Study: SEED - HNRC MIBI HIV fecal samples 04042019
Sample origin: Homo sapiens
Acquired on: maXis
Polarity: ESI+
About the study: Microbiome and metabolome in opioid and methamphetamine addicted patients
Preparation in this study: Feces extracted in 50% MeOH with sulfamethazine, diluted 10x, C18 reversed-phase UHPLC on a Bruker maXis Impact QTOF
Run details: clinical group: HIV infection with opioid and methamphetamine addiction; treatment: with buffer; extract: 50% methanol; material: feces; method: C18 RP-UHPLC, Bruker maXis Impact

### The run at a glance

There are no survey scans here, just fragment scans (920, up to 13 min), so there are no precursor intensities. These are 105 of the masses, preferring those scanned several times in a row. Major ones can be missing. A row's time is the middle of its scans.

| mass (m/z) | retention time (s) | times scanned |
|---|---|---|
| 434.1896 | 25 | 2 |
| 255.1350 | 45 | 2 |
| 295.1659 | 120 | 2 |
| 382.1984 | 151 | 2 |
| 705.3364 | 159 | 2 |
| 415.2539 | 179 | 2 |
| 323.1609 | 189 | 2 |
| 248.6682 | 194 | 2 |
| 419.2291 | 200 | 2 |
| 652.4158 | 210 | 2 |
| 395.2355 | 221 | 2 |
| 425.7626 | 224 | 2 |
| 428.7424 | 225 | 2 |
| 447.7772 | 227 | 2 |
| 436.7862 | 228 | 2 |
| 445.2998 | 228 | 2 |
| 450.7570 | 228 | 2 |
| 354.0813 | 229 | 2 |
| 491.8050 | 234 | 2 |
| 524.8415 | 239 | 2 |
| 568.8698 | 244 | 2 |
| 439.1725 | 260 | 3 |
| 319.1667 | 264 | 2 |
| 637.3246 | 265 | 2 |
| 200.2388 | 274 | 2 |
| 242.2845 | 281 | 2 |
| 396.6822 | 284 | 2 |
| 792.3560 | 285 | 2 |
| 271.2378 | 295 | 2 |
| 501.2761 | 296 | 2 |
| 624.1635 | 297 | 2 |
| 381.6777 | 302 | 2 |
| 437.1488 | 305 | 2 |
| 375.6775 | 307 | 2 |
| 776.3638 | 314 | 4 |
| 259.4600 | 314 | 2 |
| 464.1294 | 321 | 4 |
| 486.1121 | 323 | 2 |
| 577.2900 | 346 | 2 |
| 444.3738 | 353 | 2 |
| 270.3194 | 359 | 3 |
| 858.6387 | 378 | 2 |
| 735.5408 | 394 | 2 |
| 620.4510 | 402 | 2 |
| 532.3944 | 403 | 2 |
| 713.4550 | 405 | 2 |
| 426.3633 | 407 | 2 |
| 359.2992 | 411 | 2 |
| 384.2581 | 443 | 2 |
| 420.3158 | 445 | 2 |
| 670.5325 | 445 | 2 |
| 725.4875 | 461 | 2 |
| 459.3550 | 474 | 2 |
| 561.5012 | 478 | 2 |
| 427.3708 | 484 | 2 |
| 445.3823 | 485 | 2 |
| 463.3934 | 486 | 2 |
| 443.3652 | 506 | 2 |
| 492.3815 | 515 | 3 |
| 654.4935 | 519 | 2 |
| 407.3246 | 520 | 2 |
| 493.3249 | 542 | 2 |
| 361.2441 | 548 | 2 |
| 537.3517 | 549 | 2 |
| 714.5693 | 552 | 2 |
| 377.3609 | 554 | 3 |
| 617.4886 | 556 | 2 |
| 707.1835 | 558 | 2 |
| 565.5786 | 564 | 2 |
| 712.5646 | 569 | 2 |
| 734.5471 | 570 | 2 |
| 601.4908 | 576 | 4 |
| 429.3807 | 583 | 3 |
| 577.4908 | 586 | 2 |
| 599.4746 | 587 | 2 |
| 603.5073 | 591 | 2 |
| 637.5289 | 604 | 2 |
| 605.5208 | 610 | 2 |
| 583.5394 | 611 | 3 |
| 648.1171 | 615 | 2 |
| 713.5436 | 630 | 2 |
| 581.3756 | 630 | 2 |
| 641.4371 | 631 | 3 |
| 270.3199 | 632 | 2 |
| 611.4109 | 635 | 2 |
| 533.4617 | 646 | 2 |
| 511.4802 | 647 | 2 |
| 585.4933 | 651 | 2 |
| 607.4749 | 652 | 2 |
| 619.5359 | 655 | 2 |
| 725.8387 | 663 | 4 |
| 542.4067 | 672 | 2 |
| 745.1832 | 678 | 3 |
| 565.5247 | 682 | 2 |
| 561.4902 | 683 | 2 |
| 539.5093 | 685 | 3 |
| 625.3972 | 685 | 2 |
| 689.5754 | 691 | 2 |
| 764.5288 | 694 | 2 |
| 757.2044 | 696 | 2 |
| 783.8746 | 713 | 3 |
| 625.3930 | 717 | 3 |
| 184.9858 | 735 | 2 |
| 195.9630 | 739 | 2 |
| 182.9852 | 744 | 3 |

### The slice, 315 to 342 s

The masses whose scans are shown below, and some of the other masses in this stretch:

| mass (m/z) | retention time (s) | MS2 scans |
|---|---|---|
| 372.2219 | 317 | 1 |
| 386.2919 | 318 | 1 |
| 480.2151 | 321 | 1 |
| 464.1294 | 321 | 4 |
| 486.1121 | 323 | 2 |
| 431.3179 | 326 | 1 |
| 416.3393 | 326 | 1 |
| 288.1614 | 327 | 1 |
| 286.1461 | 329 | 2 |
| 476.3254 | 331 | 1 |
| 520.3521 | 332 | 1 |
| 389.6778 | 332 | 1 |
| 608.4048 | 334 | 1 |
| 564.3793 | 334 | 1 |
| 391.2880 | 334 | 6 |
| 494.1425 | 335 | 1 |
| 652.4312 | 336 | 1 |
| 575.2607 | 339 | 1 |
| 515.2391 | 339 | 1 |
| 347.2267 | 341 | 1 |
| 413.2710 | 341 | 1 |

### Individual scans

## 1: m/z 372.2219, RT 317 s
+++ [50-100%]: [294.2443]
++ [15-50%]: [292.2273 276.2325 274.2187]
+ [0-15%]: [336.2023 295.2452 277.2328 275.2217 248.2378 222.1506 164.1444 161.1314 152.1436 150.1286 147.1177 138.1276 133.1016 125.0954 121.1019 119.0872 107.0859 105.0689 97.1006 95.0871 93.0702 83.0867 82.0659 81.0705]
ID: The ion is C19H34NO4S+.
Peak assignments: 336.2023 C19H30NO2S+ (2 H2O lost); 294.2443 C18H32NO2+ (CH2O2S lost); 292.2273 C18H30NO2+ (CH4O2S lost); 276.2325 C18H30NO+ (CH4O3S lost); 248.2378 C17H30N+ (C2H4O4S lost); 222.1506 C13H20NO2+ (C6H14O2S lost); 164.1444 C11H18N+; 152.1436 C10H18N+; 150.1286 C10H16N+; 147.1177 C11H15+; 138.1276 C9H16N+; 133.1016 C10H13+; 125.0954 C8H13O+; 121.1019 C9H13+; 119.0872 C9H11+; 107.0859 C8H11+; 105.0689 C8H9+; 97.1006 C7H13+; 95.0871 C7H11+; 93.0702 C7H9+; 83.0867 C6H11+; 82.0659 C5H8N+; 81.0705 C6H9+

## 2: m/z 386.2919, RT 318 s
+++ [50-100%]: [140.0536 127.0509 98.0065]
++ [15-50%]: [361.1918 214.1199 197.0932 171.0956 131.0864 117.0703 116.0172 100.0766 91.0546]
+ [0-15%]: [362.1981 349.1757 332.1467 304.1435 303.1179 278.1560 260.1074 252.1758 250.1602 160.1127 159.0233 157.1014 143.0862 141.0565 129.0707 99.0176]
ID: Ion formula probably C21H40NO5+. A better scan would help confirm this. Some main peaks are unassigned, so the spectrum may be mixed.

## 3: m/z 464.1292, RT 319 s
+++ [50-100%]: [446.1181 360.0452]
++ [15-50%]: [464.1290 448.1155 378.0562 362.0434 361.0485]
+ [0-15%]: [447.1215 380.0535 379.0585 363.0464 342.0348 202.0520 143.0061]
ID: Tentatively COc1cc2c(cc1C(O)c1cccc(Cl)c1F)c(=O)c(C(=O)O)cn2C(CO)C(C)C or a related isomer (C23H23ClFNO6, [M+H]+). Class: Quinolines and derivatives.
Peak assignments: 464.1290 precursor; 446.1181 C23H22ClFNO5+ (H2O lost); 378.0562 C18H14ClFNO5+ (C5H10O lost); 362.0434 C17H13ClNO6+ (C6H11F lost); 360.0452 C18H12ClFNO4+ (C5H12O2 lost); 143.0061 C7H5ClF+
Ranked candidates for C23H23ClFNO6 [M+H]+: COc1cc2c(cc1C(O)c1cccc(Cl)c1F)c(=O)c(C(=O)O)cn2C(CO)C(C)C (0.30); COc1cc2c(cc1Cc1ccc(O)c(Cl)c1F)c(=O)c(C(=O)O)cn2C(CO)C(C)C (0.22); COc1cc2c(cc1Cc1cccc(Cl)c1F)c(O)c(C(=O)O)c(=O)n2C(CO)C(C)C (0.04); not listed (0.44)

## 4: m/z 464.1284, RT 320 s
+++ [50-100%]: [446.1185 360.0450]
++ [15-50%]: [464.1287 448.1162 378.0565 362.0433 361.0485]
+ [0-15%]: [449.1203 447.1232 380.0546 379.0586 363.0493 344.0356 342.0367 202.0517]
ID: Tentatively COc1cc2c(cc1C(O)c1cccc(Cl)c1F)c(=O)c(C(=O)O)cn2C(CO)C(C)C or a related isomer (C23H23ClFNO6, [M+H]+). Class: Quinolines and derivatives.
Peak assignments: 464.1287 precursor; 446.1185 C23H22ClFNO5+ (H2O lost); 378.0565 C18H14ClFNO5+ (C5H10O lost); 362.0433 C17H13ClNO6+ (C6H11F lost); 360.0450 C18H12ClFNO4+ (C5H12O2 lost)
Ranked candidates for C23H23ClFNO6 [M+H]+: COc1cc2c(cc1C(O)c1cccc(Cl)c1F)c(=O)c(C(=O)O)cn2C(CO)C(C)C (0.30); COc1cc2c(cc1Cc1ccc(O)c(Cl)c1F)c(=O)c(C(=O)O)cn2C(CO)C(C)C (0.22); COc1cc2c(cc1Cc1cccc(Cl)c1F)c(O)c(C(=O)O)c(=O)n2C(CO)C(C)C (0.04); not listed (0.44)

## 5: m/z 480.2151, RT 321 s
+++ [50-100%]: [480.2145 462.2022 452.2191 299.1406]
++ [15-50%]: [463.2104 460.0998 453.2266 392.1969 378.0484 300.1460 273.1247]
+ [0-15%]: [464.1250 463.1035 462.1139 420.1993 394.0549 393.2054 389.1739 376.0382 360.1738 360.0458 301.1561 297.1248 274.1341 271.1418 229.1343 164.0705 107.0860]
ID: C26H30N3O6+; most likely C26H29N3O6 as [M+H]+. No structure assigned. A better scan would help confirm this.
Peak assignments: 480.2145 precursor; 462.2022 C26H28N3O5+ (H2O lost); 452.2191 C25H30N3O5+ (CO lost); 392.1969 C23H26N3O3+ (C3H4O3 lost); 360.1738 C22H22N3O2+ (C4H8O4 lost); 301.1561 C17H21N2O3+ (C9H9NO3 lost); 299.1406 C17H19N2O3+ (C9H11NO3 lost); 297.1248 C17H17N2O3+ (C9H13NO3 lost); 274.1341 C18H16N3+; 273.1247 C15H17N2O3+; 229.1343 C14H17N2O+; 164.0705 C9H10NO2+; 107.0860 C8H11+
Ranked candidates for C26H29N3O6 [M+H]+: C=CC1=C(C)C(=Cc2[nH]c(Cc3[nH]c(C=O)c(C)c3CCC(=O)O)c(CCC(=O)O)c2C)NC1=O (0.10); C=CC1=C(C)C(=O)NC1=Cc1[nH]c(Cc2[nH]c(C=O)c(C)c2CCC(=O)O)c(CCC(=O)O)c1C (0.05); not listed (0.85)

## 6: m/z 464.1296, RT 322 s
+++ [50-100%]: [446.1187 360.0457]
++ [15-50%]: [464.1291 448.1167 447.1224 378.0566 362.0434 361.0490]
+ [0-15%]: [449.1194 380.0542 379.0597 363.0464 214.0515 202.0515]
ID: Tentatively COc1cc2c(cc1C(O)c1cccc(Cl)c1F)c(=O)c(C(=O)O)cn2C(CO)C(C)C or a related isomer (C23H23ClFNO6, [M+H]+). Class: Quinolines and derivatives.
Peak assignments: 464.1291 precursor; 446.1187 C23H22ClFNO5+ (H2O lost); 378.0566 C18H14ClFNO5+ (C5H10O lost); 362.0434 C17H13ClNO6+ (C6H11F lost); 360.0457 C18H12ClFNO4+ (C5H12O2 lost)
Ranked candidates for C23H23ClFNO6 [M+H]+: COc1cc2c(cc1C(O)c1cccc(Cl)c1F)c(=O)c(C(=O)O)cn2C(CO)C(C)C (0.30); COc1cc2c(cc1Cc1ccc(O)c(Cl)c1F)c(=O)c(C(=O)O)cn2C(CO)C(C)C (0.22); COc1cc2c(cc1Cc1cccc(Cl)c1F)c(O)c(C(=O)O)c(=O)n2C(CO)C(C)C (0.04); not listed (0.44)

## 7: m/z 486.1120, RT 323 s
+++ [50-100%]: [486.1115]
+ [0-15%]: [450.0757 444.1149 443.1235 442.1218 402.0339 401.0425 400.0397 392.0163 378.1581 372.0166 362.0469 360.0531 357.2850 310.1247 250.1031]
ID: Comes out with scan 3, and together they fit one molecule, C23H23ClFNO6, as [M+H]+ there and [M+Na]+ here. So this ion is probably C23H23ClFNNaO6+.
Peak assignments: 486.1115 precursor; 442.1218 C22H23ClFNNaO4+ (CO2 lost)

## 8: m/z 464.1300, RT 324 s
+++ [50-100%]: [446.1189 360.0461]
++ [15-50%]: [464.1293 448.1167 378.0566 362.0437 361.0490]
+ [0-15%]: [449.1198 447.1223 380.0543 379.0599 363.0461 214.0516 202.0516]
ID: Tentatively COc1cc2c(cc1C(O)c1cccc(Cl)c1F)c(=O)c(C(=O)O)cn2C(CO)C(C)C or a related isomer (C23H23ClFNO6, [M+H]+). Class: Quinolines and derivatives.
Peak assignments: 464.1293 precursor; 446.1189 C23H22ClFNO5+ (H2O lost); 378.0566 C18H14ClFNO5+ (C5H10O lost); 362.0437 C17H13ClNO6+ (C6H11F lost); 360.0461 C18H12ClFNO4+ (C5H12O2 lost)
Ranked candidates for C23H23ClFNO6 [M+H]+: COc1cc2c(cc1C(O)c1cccc(Cl)c1F)c(=O)c(C(=O)O)cn2C(CO)C(C)C (0.30); COc1cc2c(cc1Cc1ccc(O)c(Cl)c1F)c(=O)c(C(=O)O)cn2C(CO)C(C)C (0.22); COc1cc2c(cc1Cc1cccc(Cl)c1F)c(O)c(C(=O)O)c(=O)n2C(CO)C(C)C (0.04); not listed (0.44)

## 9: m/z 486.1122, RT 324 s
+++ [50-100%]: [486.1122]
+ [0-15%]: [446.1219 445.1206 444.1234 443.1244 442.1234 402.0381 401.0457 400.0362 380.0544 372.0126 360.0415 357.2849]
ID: Comes out with scan 3, and together they fit one molecule, C23H23ClFNO6, as [M+H]+ there and [M+Na]+ here. That would make the ion C23H23ClFNNaO6+.
Peak assignments: 486.1122 precursor; 444.1234 C23H23ClNO6+ (FNa lost); 442.1234 C22H23ClFNNaO4+ (CO2 lost); 380.0544 C18H12FNNaO6+ (C5H11Cl lost)

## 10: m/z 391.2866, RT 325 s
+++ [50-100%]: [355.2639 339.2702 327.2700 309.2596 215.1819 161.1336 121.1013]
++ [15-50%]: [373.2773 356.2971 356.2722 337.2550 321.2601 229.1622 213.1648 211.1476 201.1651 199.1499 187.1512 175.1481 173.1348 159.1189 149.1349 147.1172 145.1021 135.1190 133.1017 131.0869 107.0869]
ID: C24H39O4+; most likely C24H38O4 as [M+H]+. No structure assigned. Class: Steroids and steroid derivatives.
Peak assignments: 373.2773 C24H37O3+ (H2O lost); 355.2639 C24H35O2+ (2 H2O lost); 337.2550 C24H33O+ (3 H2O lost); 327.2700 C23H35O+ (CH2O2 + H2O lost); 309.2596 C23H33+; 213.1648 C16H21+ (C8H18O4 lost); 211.1476 C16H19+; 201.1651 C15H21+ (C9H18O4 lost); 199.1499 C15H19+ (C9H20O4 lost); 175.1481 C13H19+; 161.1336 C12H17+; 147.1172 C11H15+; 145.1021 C11H13+; 133.1017 C10H13+; 131.0869 C10H11+; 121.1013 C9H13+; 107.0869 C8H11+

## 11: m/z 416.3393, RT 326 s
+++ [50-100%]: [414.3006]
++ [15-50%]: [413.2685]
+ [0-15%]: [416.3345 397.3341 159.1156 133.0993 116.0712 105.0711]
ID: Small ions: 116.0712 C5H10NO2+, 105.0711 C8H9+.

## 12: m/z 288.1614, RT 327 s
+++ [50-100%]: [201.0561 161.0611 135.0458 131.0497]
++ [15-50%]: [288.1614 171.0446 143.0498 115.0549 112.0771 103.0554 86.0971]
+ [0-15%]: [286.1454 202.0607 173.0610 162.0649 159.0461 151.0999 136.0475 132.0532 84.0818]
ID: C17H22NO3+; most likely C17H21NO3 as [M+H]+. No structure assigned. Class: Benzodioxoles.
Peak assignments: 288.1614 precursor; 201.0561 C12H9O3+ (C5H13N lost); 173.0610 C11H9O2+ (C6H13NO lost); 171.0446 C11H7O2+ (C6H15NO lost); 161.0611 C10H9O2+ (C7H13NO lost); 143.0498 C10H7O+ (C7H15NO2 lost); 131.0497 C9H7O+ (C8H15NO2 lost); 115.0549 C9H7+ (C8H15NO3 lost); 112.0771 C6H10NO+ (C11H12O2 lost); 103.0554 C8H7+ (C9H15NO3 lost); 86.0971 C5H12N+; 84.0818 C5H10N+
Ranked candidates for C17H21NO3 [M+H]+: 5-(1,3-benzodioxol-5-yl)-1-piperidin-1-ylpent-4-en-1-one, O=C(CCC=Cc1ccc2c(c1)OCO2)N1CCCCC1 (in silico) (0.15); not listed (0.85)

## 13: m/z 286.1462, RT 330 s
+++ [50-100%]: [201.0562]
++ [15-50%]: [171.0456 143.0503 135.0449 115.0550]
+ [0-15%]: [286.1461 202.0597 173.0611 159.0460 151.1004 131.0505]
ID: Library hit: Piperine; C17H19NO3; [M+H]+; O=C(C=CC=Cc1ccc2c(c1)OCO2)N1CCCCC1. Belongs to Alkaloids and derivatives.
Peak assignments: 286.1461 precursor; 201.0562 C12H9O3+ (piece *C(=O)C=CC=Cc1ccc2c(c1)OCO2); 173.0611 C11H9O2+ (piece *C=CC=Cc1ccc2c(c1)OCO2); 171.0456 C11H7O2+ (C6H13NO lost); 143.0503 C10H7O+ (C7H13NO2 lost); 135.0449 C8H7O2+ (C9H13NO lost); 131.0505 C9H7O+ (C8H13NO2 lost); 115.0550 C9H7+ (C8H13NO3 lost)

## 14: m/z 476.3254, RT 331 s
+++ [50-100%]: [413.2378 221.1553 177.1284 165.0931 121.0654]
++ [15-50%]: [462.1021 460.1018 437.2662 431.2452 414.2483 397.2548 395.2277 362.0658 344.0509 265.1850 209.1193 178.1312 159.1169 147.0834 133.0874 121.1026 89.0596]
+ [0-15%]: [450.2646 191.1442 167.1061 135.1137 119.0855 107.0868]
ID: The ion is C24H46NO8+. A better scan would help confirm this.

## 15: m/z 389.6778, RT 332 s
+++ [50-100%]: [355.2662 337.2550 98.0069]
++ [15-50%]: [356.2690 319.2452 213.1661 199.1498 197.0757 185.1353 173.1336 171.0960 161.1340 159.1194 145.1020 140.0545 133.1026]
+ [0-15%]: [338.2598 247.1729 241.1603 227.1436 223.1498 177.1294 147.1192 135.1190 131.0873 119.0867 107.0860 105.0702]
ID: Small ions: 173.1336 C13H17+, 161.1340 C12H17+, 145.1020 C11H13+, 133.1026 C10H13+, 119.0867 C9H11+, 107.0860 C8H11+, 105.0702 C8H9+.

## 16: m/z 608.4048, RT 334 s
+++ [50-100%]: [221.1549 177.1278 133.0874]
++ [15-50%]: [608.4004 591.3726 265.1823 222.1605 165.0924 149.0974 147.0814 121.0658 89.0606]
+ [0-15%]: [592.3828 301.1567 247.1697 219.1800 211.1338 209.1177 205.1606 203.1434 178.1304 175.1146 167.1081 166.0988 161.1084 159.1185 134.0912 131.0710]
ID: C30H58NO11+; most likely C30H54O11 as [M+NH4]+. No structure assigned. Class: Benzene and substituted derivatives. A better scan would help confirm this.
Peak assignments: 608.4004 precursor; 591.3726 C30H55O11+ (NH3 lost); 265.1823 C16H25O3+; 247.1697 C16H23O2+; 221.1549 C14H21O2+; 211.1338 C12H19O3+; 209.1177 C12H17O3+; 205.1606 C14H21O+; 203.1434 C14H19O+; 177.1278 C12H17O+; 167.1081 C10H15O2+; 165.0924 C10H13O2+; 159.1185 C12H15+; 149.0974 C10H13O+; 147.0814 C10H11O+; 133.0874 C6H13O3+; 131.0710 C6H11O3+; 121.0658 C8H9O+; 89.0606 C4H9O2+
Ranked candidates for C30H54O11 [M+NH4]+: CC(C)(C)c1ccc(OCCOCCOCCOCCOCCOCCOCCOCCOCCOCCO)cc1 (in silico) (0.16); CCCCc1ccc(OCCOCCOCCOCCOCCOCCOCCOCCOCCOCCO)cc1 (0.05); not listed (0.79)

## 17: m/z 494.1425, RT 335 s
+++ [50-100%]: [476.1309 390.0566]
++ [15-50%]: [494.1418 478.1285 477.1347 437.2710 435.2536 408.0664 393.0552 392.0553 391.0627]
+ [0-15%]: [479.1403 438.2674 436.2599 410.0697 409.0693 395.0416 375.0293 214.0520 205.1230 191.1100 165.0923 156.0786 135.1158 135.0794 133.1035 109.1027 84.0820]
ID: Precursor loses H2O to 476.1309. Small ions: 109.1027 C8H13+.

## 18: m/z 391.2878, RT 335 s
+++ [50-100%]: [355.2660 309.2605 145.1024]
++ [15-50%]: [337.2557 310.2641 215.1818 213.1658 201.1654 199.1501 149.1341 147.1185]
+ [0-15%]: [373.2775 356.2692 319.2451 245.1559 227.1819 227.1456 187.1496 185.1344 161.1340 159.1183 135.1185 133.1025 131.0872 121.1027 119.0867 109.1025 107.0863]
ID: [M+H]+, C24H38O4, CC(CCC(=O)O)C1CCC2C3CCC4CC(O)CCC4(C)C3CC(=O)C12C, 12-Ketolithocholic acid [level 2].
Peak assignments: 373.2775 C24H37O3+ (H2O lost); 355.2660 C24H35O2+ (2 H2O lost); 337.2557 C24H33O+ (3 H2O lost); 319.2451 C24H31+; 309.2605 C23H33+; 245.1559 C16H21O2+ (C8H18O2 lost); 227.1819 C17H23+ (C7H16O4 lost); 215.1818 C16H23+ (C8H16O4 lost); 213.1658 C16H21+ (C8H18O4 lost); 201.1654 C15H21+ (C9H18O4 lost); 199.1501 C15H19+ (C9H20O4 lost); 187.1496 C14H19+; 185.1344 C14H17+; 161.1340 C12H17+; 159.1183 C12H15+; 149.1341 C11H17+; 147.1185 C11H15+; 145.1024 C11H13+; 135.1185 C10H15+; 133.1025 C10H13+; 131.0872 C10H11+; 121.1027 C9H13+; 119.0867 C9H11+; 109.1025 C8H13+; 107.0863 C8H11+

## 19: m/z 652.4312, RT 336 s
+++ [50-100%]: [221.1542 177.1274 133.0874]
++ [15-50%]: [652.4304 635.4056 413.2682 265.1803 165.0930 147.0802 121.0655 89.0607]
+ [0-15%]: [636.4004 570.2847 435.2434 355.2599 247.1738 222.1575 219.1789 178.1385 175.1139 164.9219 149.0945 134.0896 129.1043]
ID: C32H62NO12+; most likely C32H58O12 as [M+NH4]+. No structure assigned.
Peak assignments: 652.4304 precursor; 636.4004 C31H58NO12+ (CH4 lost); 635.4056 C32H59O12+ (NH3 lost); 265.1803 C16H25O3+; 221.1542 C14H21O2+; 177.1274 C12H17O+; 147.0802 C10H11O+; 133.0874 C6H13O3+; 121.0655 C8H9O+; 89.0607 C4H9O2+
Ranked candidates for C32H58O12 [M+NH4]+: CC(C)(C)c1ccc(OCCOCCOCCOCCOCCOCCOCCOCCOCCOCCOCCO)cc1 (in silico) (0.22); not listed (0.78)

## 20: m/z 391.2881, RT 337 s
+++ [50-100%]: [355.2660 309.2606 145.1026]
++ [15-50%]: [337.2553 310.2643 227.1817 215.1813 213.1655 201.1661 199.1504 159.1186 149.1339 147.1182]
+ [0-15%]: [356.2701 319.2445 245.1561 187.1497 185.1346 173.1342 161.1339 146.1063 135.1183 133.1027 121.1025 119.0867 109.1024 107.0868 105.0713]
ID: [M+H]+, C24H38O4, CC(CCC(=O)O)C1CCC2C3CCC4CC(O)CCC4(C)C3CC(=O)C12C, 12-Ketolithocholic acid [level 2]. Compound class: Steroids and steroid derivatives.
Peak assignments: 355.2660 C24H35O2+ (2 H2O lost); 337.2553 C24H33O+ (3 H2O lost); 319.2445 C24H31+; 309.2606 C23H33+; 245.1561 C16H21O2+ (C8H18O2 lost); 227.1817 C17H23+ (C7H16O4 lost); 215.1813 C16H23+ (C8H16O4 lost); 213.1655 C16H21+ (C8H18O4 lost); 187.1497 C14H19+; 173.1342 C13H17+; 161.1339 C12H17+; 149.1339 C11H17+; 147.1182 C11H15+; 145.1026 C11H13+; 135.1183 C10H15+; 133.1027 C10H13+; 121.1025 C9H13+; 119.0867 C9H11+; 109.1024 C8H13+; 107.0868 C8H11+; 105.0713 C8H9+

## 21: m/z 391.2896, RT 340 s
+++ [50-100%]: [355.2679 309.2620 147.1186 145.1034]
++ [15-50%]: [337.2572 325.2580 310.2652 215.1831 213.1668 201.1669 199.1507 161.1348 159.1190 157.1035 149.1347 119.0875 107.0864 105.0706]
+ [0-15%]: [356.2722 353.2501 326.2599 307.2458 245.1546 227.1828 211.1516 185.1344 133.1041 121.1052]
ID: Precursor loses 2 H2O to 355.2679, 3 H2O to 337.2572. Small ions: 107.0864 C8H11+, 105.0706 C8H9+.

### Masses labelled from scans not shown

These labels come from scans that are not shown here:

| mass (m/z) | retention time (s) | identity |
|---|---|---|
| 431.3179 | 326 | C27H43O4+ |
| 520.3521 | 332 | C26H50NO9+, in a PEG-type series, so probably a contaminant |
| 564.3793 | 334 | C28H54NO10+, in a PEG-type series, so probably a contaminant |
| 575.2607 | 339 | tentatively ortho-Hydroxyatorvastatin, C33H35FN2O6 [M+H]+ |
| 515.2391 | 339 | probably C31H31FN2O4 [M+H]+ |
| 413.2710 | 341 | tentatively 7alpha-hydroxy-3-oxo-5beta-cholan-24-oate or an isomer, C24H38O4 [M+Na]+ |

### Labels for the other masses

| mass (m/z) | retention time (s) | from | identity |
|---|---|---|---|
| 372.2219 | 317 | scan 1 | C19H34NO4S+ |
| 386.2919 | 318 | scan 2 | tentatively C21H40NO5+ (the spectrum may be mixed) |
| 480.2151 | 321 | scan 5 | probably C26H29N3O6 [M+H]+ |
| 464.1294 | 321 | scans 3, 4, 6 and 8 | tentatively COc1cc2c(cc1C(O)c1cccc(Cl)c1F)c(=O)c(C(=O)O)cn2C(CO)C(C)C or an isomer, C23H23ClFNO6 [M+H]+ |
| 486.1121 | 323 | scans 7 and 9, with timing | probably [M+Na]+ of the molecule that gives 464.1294 (C23H23ClFNO6) |
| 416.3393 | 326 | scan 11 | unassigned |
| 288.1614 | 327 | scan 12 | probably C17H21NO3 [M+H]+ |
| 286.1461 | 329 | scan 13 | putatively Piperine, C17H19NO3 [M+H]+ |
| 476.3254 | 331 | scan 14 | probably C24H46NO8+, in a PEG-type series, so probably a contaminant |
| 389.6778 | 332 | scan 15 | unassigned |
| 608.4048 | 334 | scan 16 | probably C30H54O11 [M+NH4]+, in a PEG-type series, so probably a contaminant |
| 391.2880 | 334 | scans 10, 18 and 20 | putatively 12-Ketolithocholic acid, C24H38O4 [M+H]+ |
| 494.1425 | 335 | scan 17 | unassigned |
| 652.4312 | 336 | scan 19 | probably C32H58O12 [M+NH4]+, in a PEG-type series, so probably a contaminant |
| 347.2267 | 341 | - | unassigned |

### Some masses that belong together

- At 321 s, 2 masses probably come from one molecule, tentatively COc1cc2c(cc1C(O)c1cccc(Cl)c1F)c(=O)c(C(=O)O)cn2C(CO)C(C)C or an isomer (C23H23ClFNO6): 464.1294 [M+H]+ and 486.1121 [M+Na]+.